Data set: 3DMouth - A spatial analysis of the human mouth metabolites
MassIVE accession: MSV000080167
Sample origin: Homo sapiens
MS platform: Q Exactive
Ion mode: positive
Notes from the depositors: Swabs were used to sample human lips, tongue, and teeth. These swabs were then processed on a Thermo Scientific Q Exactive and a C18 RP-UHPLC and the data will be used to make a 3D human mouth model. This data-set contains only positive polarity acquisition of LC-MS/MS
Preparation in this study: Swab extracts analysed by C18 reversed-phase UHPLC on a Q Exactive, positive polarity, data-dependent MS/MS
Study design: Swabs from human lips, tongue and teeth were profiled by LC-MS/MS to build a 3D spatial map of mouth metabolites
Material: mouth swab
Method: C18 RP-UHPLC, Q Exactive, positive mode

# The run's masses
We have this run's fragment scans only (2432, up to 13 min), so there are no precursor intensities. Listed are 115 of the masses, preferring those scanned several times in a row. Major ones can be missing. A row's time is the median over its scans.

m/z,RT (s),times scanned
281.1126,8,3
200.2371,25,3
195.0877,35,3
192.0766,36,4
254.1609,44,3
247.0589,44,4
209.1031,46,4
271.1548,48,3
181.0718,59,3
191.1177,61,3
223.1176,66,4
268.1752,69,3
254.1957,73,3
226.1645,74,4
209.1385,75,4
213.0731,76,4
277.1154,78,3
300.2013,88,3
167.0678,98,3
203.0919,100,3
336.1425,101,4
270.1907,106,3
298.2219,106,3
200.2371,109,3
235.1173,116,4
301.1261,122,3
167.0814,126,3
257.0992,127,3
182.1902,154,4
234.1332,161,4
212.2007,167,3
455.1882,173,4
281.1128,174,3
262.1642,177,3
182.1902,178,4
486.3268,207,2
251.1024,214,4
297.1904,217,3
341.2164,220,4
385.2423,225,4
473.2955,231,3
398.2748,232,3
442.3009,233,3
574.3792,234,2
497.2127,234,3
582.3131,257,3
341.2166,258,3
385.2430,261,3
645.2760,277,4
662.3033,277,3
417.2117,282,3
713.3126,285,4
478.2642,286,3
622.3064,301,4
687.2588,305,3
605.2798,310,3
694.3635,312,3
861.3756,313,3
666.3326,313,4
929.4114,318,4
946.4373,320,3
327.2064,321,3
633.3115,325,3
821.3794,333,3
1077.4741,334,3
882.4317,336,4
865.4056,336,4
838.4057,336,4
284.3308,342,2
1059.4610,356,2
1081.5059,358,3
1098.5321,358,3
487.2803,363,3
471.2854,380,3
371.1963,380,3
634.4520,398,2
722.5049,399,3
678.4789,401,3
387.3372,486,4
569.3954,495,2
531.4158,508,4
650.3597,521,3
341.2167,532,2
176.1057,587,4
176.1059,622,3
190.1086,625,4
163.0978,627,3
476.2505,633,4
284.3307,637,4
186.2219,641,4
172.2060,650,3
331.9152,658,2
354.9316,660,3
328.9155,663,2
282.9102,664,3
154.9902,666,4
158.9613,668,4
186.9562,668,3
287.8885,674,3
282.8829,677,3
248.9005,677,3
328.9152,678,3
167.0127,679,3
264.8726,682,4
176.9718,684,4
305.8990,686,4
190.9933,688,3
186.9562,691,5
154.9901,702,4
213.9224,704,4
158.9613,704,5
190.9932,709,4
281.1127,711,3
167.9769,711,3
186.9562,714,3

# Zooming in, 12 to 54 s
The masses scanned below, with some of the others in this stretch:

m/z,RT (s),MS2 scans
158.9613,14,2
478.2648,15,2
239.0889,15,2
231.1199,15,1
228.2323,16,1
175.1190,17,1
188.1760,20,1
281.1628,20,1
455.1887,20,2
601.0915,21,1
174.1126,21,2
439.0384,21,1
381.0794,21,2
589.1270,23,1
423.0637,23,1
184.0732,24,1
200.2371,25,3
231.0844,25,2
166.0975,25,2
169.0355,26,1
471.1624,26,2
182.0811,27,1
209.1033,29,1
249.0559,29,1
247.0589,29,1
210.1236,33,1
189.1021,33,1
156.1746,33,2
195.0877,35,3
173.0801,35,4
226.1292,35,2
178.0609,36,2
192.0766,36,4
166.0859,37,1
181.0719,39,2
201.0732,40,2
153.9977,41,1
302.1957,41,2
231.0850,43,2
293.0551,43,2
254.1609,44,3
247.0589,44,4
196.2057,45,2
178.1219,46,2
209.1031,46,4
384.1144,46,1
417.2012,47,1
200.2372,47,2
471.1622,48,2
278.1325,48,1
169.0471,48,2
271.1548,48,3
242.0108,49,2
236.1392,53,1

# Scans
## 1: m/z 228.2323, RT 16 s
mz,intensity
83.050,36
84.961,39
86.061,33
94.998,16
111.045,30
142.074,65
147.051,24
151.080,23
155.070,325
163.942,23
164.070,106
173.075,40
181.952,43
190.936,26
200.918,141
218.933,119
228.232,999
Tentative composition C14H30NO+. This scan alone may not settle the call.

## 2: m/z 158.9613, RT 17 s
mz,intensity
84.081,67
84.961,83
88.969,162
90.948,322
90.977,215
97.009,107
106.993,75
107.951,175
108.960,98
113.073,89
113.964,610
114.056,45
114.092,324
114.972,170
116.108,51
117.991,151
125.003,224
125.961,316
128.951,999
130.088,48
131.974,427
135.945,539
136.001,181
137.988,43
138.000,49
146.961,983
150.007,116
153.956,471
Reads as salt cluster ion. Confidence 0.80.

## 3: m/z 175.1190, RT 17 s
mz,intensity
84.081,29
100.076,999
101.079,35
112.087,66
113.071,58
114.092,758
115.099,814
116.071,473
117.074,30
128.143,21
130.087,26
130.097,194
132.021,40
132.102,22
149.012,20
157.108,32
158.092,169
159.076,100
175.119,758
Tentatively Arginine, NC(N)=NCCCC(N)C(=O)O (C6H14N4O2, [M+H]+). Confidence 0.64.
Peak assignments:
- 100.076 C5H10NO+ (CH5N3O lost)
- 112.087 C5H10N3+ (CH5NO2 lost)
- 113.071 C5H9N2O+ (CH6N2O lost)
- 116.071 C5H10NO2+ (CH5N3 lost)
- 130.097 C5H12N3O+ (CH3NO lost)
- 158.092 C6H12N3O2+ (NH3 lost)
- 175.119 C6H15N4O2+ precursor
Structure candidates for C6H14N4O2 [M+H]+, most likely first:
- Arginine, NC(N)=NCCCC(N)C(=O)O 0.64
- not listed 0.36

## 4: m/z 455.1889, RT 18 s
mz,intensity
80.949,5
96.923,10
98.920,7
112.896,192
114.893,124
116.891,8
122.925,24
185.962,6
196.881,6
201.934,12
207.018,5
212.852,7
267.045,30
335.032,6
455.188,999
The ion is C20H32NaO10+. Another ion of the same compound would help confirm this.

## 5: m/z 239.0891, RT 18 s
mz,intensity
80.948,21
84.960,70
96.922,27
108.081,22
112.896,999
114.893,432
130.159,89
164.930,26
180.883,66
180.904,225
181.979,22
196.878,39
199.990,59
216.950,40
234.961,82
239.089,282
The ion is C10H16NaO5+. Another ion of the same compound would help confirm this. Some main peaks are unassigned, so the spectrum may be mixed.

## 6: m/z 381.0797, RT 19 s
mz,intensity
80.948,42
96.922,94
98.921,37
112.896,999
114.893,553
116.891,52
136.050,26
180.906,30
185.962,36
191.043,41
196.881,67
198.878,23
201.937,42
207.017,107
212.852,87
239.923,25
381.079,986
Reads as inorganic or metal-containing ion. Confidence 0.80.

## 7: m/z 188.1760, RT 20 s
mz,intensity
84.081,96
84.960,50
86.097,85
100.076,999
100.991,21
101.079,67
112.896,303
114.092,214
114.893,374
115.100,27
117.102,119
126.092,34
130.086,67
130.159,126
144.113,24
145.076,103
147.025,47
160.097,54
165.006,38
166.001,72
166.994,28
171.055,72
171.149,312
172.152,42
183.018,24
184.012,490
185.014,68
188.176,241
Tentatively N1-Acetylspermidine, CC(=O)NCCCNCCCCN or a related isomer (C9H21N3O, [M+H]+). Confidence 0.51. Class: Carboximidic acids and derivatives.
Peak assignments:
- 84.081 C5H10N+ (C4H12N2O lost)
- 86.097 C5H12N+ (C4H10N2O lost)
- 100.076 C5H10NO+ (C4H12N2 lost)
- 114.092 C6H12NO+ (C3H10N2 lost)
- 117.102 C5H13N2O+ (C4H9N lost)
- 130.159 C8H20N+ (CH2N2O lost)
- 171.149 C9H19N2O+ (NH3 lost)
- 188.176 C9H22N3O+ precursor
Structure candidates for C9H21N3O [M+H]+, most likely first:
- N1-Acetylspermidine, CC(=O)NCCCNCCCCN 0.18
- not listed 0.82

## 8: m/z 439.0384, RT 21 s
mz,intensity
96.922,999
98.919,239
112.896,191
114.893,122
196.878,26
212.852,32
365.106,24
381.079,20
Reads as inorganic or metal-containing ion. Confidence 0.80.

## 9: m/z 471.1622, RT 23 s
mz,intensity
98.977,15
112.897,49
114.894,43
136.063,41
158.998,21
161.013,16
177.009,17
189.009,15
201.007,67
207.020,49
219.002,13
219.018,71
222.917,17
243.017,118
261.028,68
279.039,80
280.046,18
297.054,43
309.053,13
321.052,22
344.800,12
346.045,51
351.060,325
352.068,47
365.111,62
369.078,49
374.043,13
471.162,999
Tentative composition C20H32KO10+. Another ion of the same compound would help confirm this.

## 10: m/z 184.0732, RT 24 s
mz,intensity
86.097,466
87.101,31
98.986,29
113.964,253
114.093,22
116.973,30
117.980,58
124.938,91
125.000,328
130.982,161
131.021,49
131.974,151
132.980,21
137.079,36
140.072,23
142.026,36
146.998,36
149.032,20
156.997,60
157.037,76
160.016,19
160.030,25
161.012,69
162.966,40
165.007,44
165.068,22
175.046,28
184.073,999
The ion is C5H15NO4P+.

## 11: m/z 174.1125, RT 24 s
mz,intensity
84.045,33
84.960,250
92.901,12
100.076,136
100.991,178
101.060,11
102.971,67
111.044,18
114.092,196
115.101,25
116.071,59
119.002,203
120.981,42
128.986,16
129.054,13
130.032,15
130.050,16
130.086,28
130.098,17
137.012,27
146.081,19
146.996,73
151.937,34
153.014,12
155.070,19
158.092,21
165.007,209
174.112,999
Likely formula C8H15NO3 ([M+H]+, ion C8H16NO3+).

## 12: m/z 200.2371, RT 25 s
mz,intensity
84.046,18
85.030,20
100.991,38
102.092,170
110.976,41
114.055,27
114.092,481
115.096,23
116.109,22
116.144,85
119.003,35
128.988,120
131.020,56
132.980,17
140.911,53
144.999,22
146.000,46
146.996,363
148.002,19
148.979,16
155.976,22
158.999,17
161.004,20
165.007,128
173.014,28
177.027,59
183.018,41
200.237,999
Tentative composition C13H30N+. Some main peaks are unassigned, so the spectrum may be mixed.

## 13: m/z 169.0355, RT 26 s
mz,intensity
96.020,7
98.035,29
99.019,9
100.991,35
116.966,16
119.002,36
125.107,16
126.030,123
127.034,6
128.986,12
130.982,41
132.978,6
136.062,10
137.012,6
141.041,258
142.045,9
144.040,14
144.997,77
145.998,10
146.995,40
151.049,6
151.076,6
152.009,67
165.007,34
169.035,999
Tentatively Uric acid, O=c1[nH]c(=O)c2[nH]c(O)nc2[nH]1 or a related isomer (C5H4N4O3, [M+H]+). This scan alone may not settle the call. Confidence 0.51.
Peak assignments:
- 98.035 C3H4N3O+ (C2HNO2 lost)
- 126.030 C4H4N3O2+ (HNCO lost)
- 141.041 C4H5N4O2+ (CO lost)
- 169.035 C5H5N4O3+ precursor

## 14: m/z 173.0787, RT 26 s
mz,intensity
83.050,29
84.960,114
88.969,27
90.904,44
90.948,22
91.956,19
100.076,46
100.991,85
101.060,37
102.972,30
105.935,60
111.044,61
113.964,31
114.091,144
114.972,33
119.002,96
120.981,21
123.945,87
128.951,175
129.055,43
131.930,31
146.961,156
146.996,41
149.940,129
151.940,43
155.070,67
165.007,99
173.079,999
Reads as inorganic or metal-containing ion. This scan alone may not settle the call. Confidence 0.71.

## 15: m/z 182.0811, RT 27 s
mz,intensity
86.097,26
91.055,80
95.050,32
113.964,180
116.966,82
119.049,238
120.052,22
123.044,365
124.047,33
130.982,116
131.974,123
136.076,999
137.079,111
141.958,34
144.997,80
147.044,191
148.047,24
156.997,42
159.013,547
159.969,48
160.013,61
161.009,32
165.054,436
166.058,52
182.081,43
[M+H]+ of C9H11NO3, probably Tyrosine, NC(Cc1ccc(O)cc1)C(=O)O. Confidence 0.85.
Peak assignments:
- 91.055 C7H7+ benzyl/tropylium
- 119.049 C8H7O+ (CH5NO2 lost)
- 123.044 C7H7O2+ (C2H5NO lost)
- 136.076 C8H10NO+ tyrosine immonium
- 147.044 C9H7O2+ (H2O + NH3 lost)
- 165.054 C9H9O3+ (NH3 lost)
- 182.081 C9H12NO3+ precursor
Structure candidates for C9H11NO3 [M+H]+, most likely first:
- Tyrosine, NC(Cc1ccc(O)cc1)C(=O)O 0.85
- not listed 0.15

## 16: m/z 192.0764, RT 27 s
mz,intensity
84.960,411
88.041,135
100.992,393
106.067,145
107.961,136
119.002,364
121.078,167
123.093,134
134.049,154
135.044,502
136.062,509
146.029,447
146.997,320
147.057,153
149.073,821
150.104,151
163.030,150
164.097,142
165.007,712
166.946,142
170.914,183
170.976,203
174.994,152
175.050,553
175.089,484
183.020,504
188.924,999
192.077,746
Likely formula C9H9N3O2 ([M+H]+, ion C9H10N3O2+). Some main peaks are unassigned, so the spectrum may be mixed.

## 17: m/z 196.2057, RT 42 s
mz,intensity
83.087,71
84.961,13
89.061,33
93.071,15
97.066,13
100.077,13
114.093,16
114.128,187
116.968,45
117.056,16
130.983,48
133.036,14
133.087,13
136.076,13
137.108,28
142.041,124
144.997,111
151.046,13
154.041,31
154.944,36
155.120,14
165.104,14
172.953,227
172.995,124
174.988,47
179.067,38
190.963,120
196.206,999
Tentative composition C13H26N+.

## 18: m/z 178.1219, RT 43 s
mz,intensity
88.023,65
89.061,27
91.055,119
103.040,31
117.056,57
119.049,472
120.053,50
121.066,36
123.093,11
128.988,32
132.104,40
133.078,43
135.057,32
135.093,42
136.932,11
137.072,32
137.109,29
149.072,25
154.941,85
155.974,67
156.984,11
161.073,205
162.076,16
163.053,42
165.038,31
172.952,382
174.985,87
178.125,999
Tentative composition C11H16NO+. This scan alone may not settle the call.

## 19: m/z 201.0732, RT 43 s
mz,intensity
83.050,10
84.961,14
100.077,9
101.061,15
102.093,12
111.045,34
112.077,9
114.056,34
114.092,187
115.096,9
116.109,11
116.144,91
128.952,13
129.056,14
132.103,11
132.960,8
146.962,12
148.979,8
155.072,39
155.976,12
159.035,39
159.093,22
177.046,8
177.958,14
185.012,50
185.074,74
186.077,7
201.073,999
Tentative composition C7H14NaO5+. The call may need more than this one scan.

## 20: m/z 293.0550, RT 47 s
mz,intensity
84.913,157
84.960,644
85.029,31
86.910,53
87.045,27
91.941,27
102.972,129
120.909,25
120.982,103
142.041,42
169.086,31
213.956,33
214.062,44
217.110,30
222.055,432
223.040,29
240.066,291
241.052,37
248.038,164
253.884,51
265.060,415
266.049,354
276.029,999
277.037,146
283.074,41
Likely iron adduct ion: FeC10H18N2O3Na+. Confidence 0.80.

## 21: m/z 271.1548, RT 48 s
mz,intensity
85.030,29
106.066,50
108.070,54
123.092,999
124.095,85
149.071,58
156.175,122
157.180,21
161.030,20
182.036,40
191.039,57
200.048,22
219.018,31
Tentative composition C15H19N4O+. Confidence 0.67.
Peak assignments:
- 106.066 C7H8N+ (C8H11N3O lost)
- 123.092 C7H11N2+ (C8H8N2O lost)
- 149.071 C8H9N2O+ (C7H10N2 lost)
Structure candidates for C15H18N4O [M+H]+, most likely first:
- 1,3-bis(5-amino-2-methylphenyl)urea, Cc1ccc(N)cc1NC(=O)Nc1cc(N)ccc1C 0.16
- 1,3-bis(3-amino-4-methylphenyl)urea, Cc1ccc(NC(=O)Nc2ccc(C)c(N)c2)cc1N 0.06
- not listed 0.78

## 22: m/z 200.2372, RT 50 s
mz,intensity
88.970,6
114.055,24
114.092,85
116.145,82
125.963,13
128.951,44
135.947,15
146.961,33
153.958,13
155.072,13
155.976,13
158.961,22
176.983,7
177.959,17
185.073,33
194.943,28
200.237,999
Tentative composition C13H30N+.

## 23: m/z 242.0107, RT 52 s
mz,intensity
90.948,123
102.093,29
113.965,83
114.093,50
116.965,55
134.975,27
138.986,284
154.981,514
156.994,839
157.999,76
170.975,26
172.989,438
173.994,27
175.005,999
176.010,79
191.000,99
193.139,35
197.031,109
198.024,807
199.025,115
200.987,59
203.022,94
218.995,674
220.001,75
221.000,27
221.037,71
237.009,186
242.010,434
Likely iron adduct ion: FeC8H12NO4+. Confidence 0.91.

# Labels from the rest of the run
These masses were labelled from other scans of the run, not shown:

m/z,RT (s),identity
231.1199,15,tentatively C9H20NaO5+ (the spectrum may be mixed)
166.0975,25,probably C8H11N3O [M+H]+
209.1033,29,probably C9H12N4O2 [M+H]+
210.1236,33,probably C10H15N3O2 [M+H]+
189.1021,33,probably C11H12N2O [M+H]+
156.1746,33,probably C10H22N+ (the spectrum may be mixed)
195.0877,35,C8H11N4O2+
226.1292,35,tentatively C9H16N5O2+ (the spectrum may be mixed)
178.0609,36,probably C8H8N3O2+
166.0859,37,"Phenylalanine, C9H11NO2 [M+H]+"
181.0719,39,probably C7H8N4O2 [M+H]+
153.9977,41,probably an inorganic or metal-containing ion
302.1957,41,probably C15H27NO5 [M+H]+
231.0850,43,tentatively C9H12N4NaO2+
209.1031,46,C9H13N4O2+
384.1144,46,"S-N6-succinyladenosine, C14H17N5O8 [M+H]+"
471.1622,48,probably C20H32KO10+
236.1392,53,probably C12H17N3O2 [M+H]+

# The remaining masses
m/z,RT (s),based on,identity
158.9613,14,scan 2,probably a salt cluster ion
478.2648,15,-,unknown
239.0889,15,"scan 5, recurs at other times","probably C10H16NaO5+ (the spectrum may be mixed) (perhaps background, or a peak's tail)"
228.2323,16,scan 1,tentatively C14H30NO+
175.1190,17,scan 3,"tentatively Arginine, C6H14N4O2 [M+H]+"
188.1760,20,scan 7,"tentatively N1-Acetylspermidine or an isomer, C9H21N3O [M+H]+"
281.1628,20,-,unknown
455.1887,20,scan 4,probably C20H32NaO10+
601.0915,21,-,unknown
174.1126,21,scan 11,probably C8H15NO3 [M+H]+
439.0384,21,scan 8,probably an inorganic or metal-containing ion
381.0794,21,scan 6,probably an inorganic or metal-containing ion
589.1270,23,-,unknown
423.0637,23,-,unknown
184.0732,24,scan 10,probably C5H15NO4P+
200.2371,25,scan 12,tentatively C13H30N+ (the spectrum may be mixed)
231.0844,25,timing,probably [M+Na]+ of the molecule that gives 209.1033 (C9H12N4O2)
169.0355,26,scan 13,"tentatively Uric acid or an isomer, C5H4N4O3 [M+H]+"
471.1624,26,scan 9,tentatively C20H32KO10+
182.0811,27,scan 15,"likely Tyrosine, C9H11NO3 [M+H]+"
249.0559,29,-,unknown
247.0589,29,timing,probably [M+K]+ of the molecule that gives 209.1033 (C9H12N4O2)
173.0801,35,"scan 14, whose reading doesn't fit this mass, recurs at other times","unknown (perhaps background, or a peak's tail)"
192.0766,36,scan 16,probably C9H9N3O2 [M+H]+ (the spectrum may be mixed)
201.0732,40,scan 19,tentatively C7H14NaO5+
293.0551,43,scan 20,probably an iron adduct ion
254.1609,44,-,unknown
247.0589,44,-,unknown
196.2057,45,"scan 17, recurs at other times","tentatively C13H26N+ (perhaps background, or a peak's tail)"
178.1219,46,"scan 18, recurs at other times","tentatively C11H16NO+ (perhaps background, or a peak's tail)"
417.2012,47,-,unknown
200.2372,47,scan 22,tentatively C13H30N+
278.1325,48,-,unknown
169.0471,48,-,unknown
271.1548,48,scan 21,tentatively C15H19N4O+
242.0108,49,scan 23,probably an iron adduct ion

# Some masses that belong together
- At 29 s, 3 masses probably come from one molecule, C9H12N4O2: 209.1033 [M+H]+, 231.0844 [M+Na]+ and 247.0589 [M+K]+.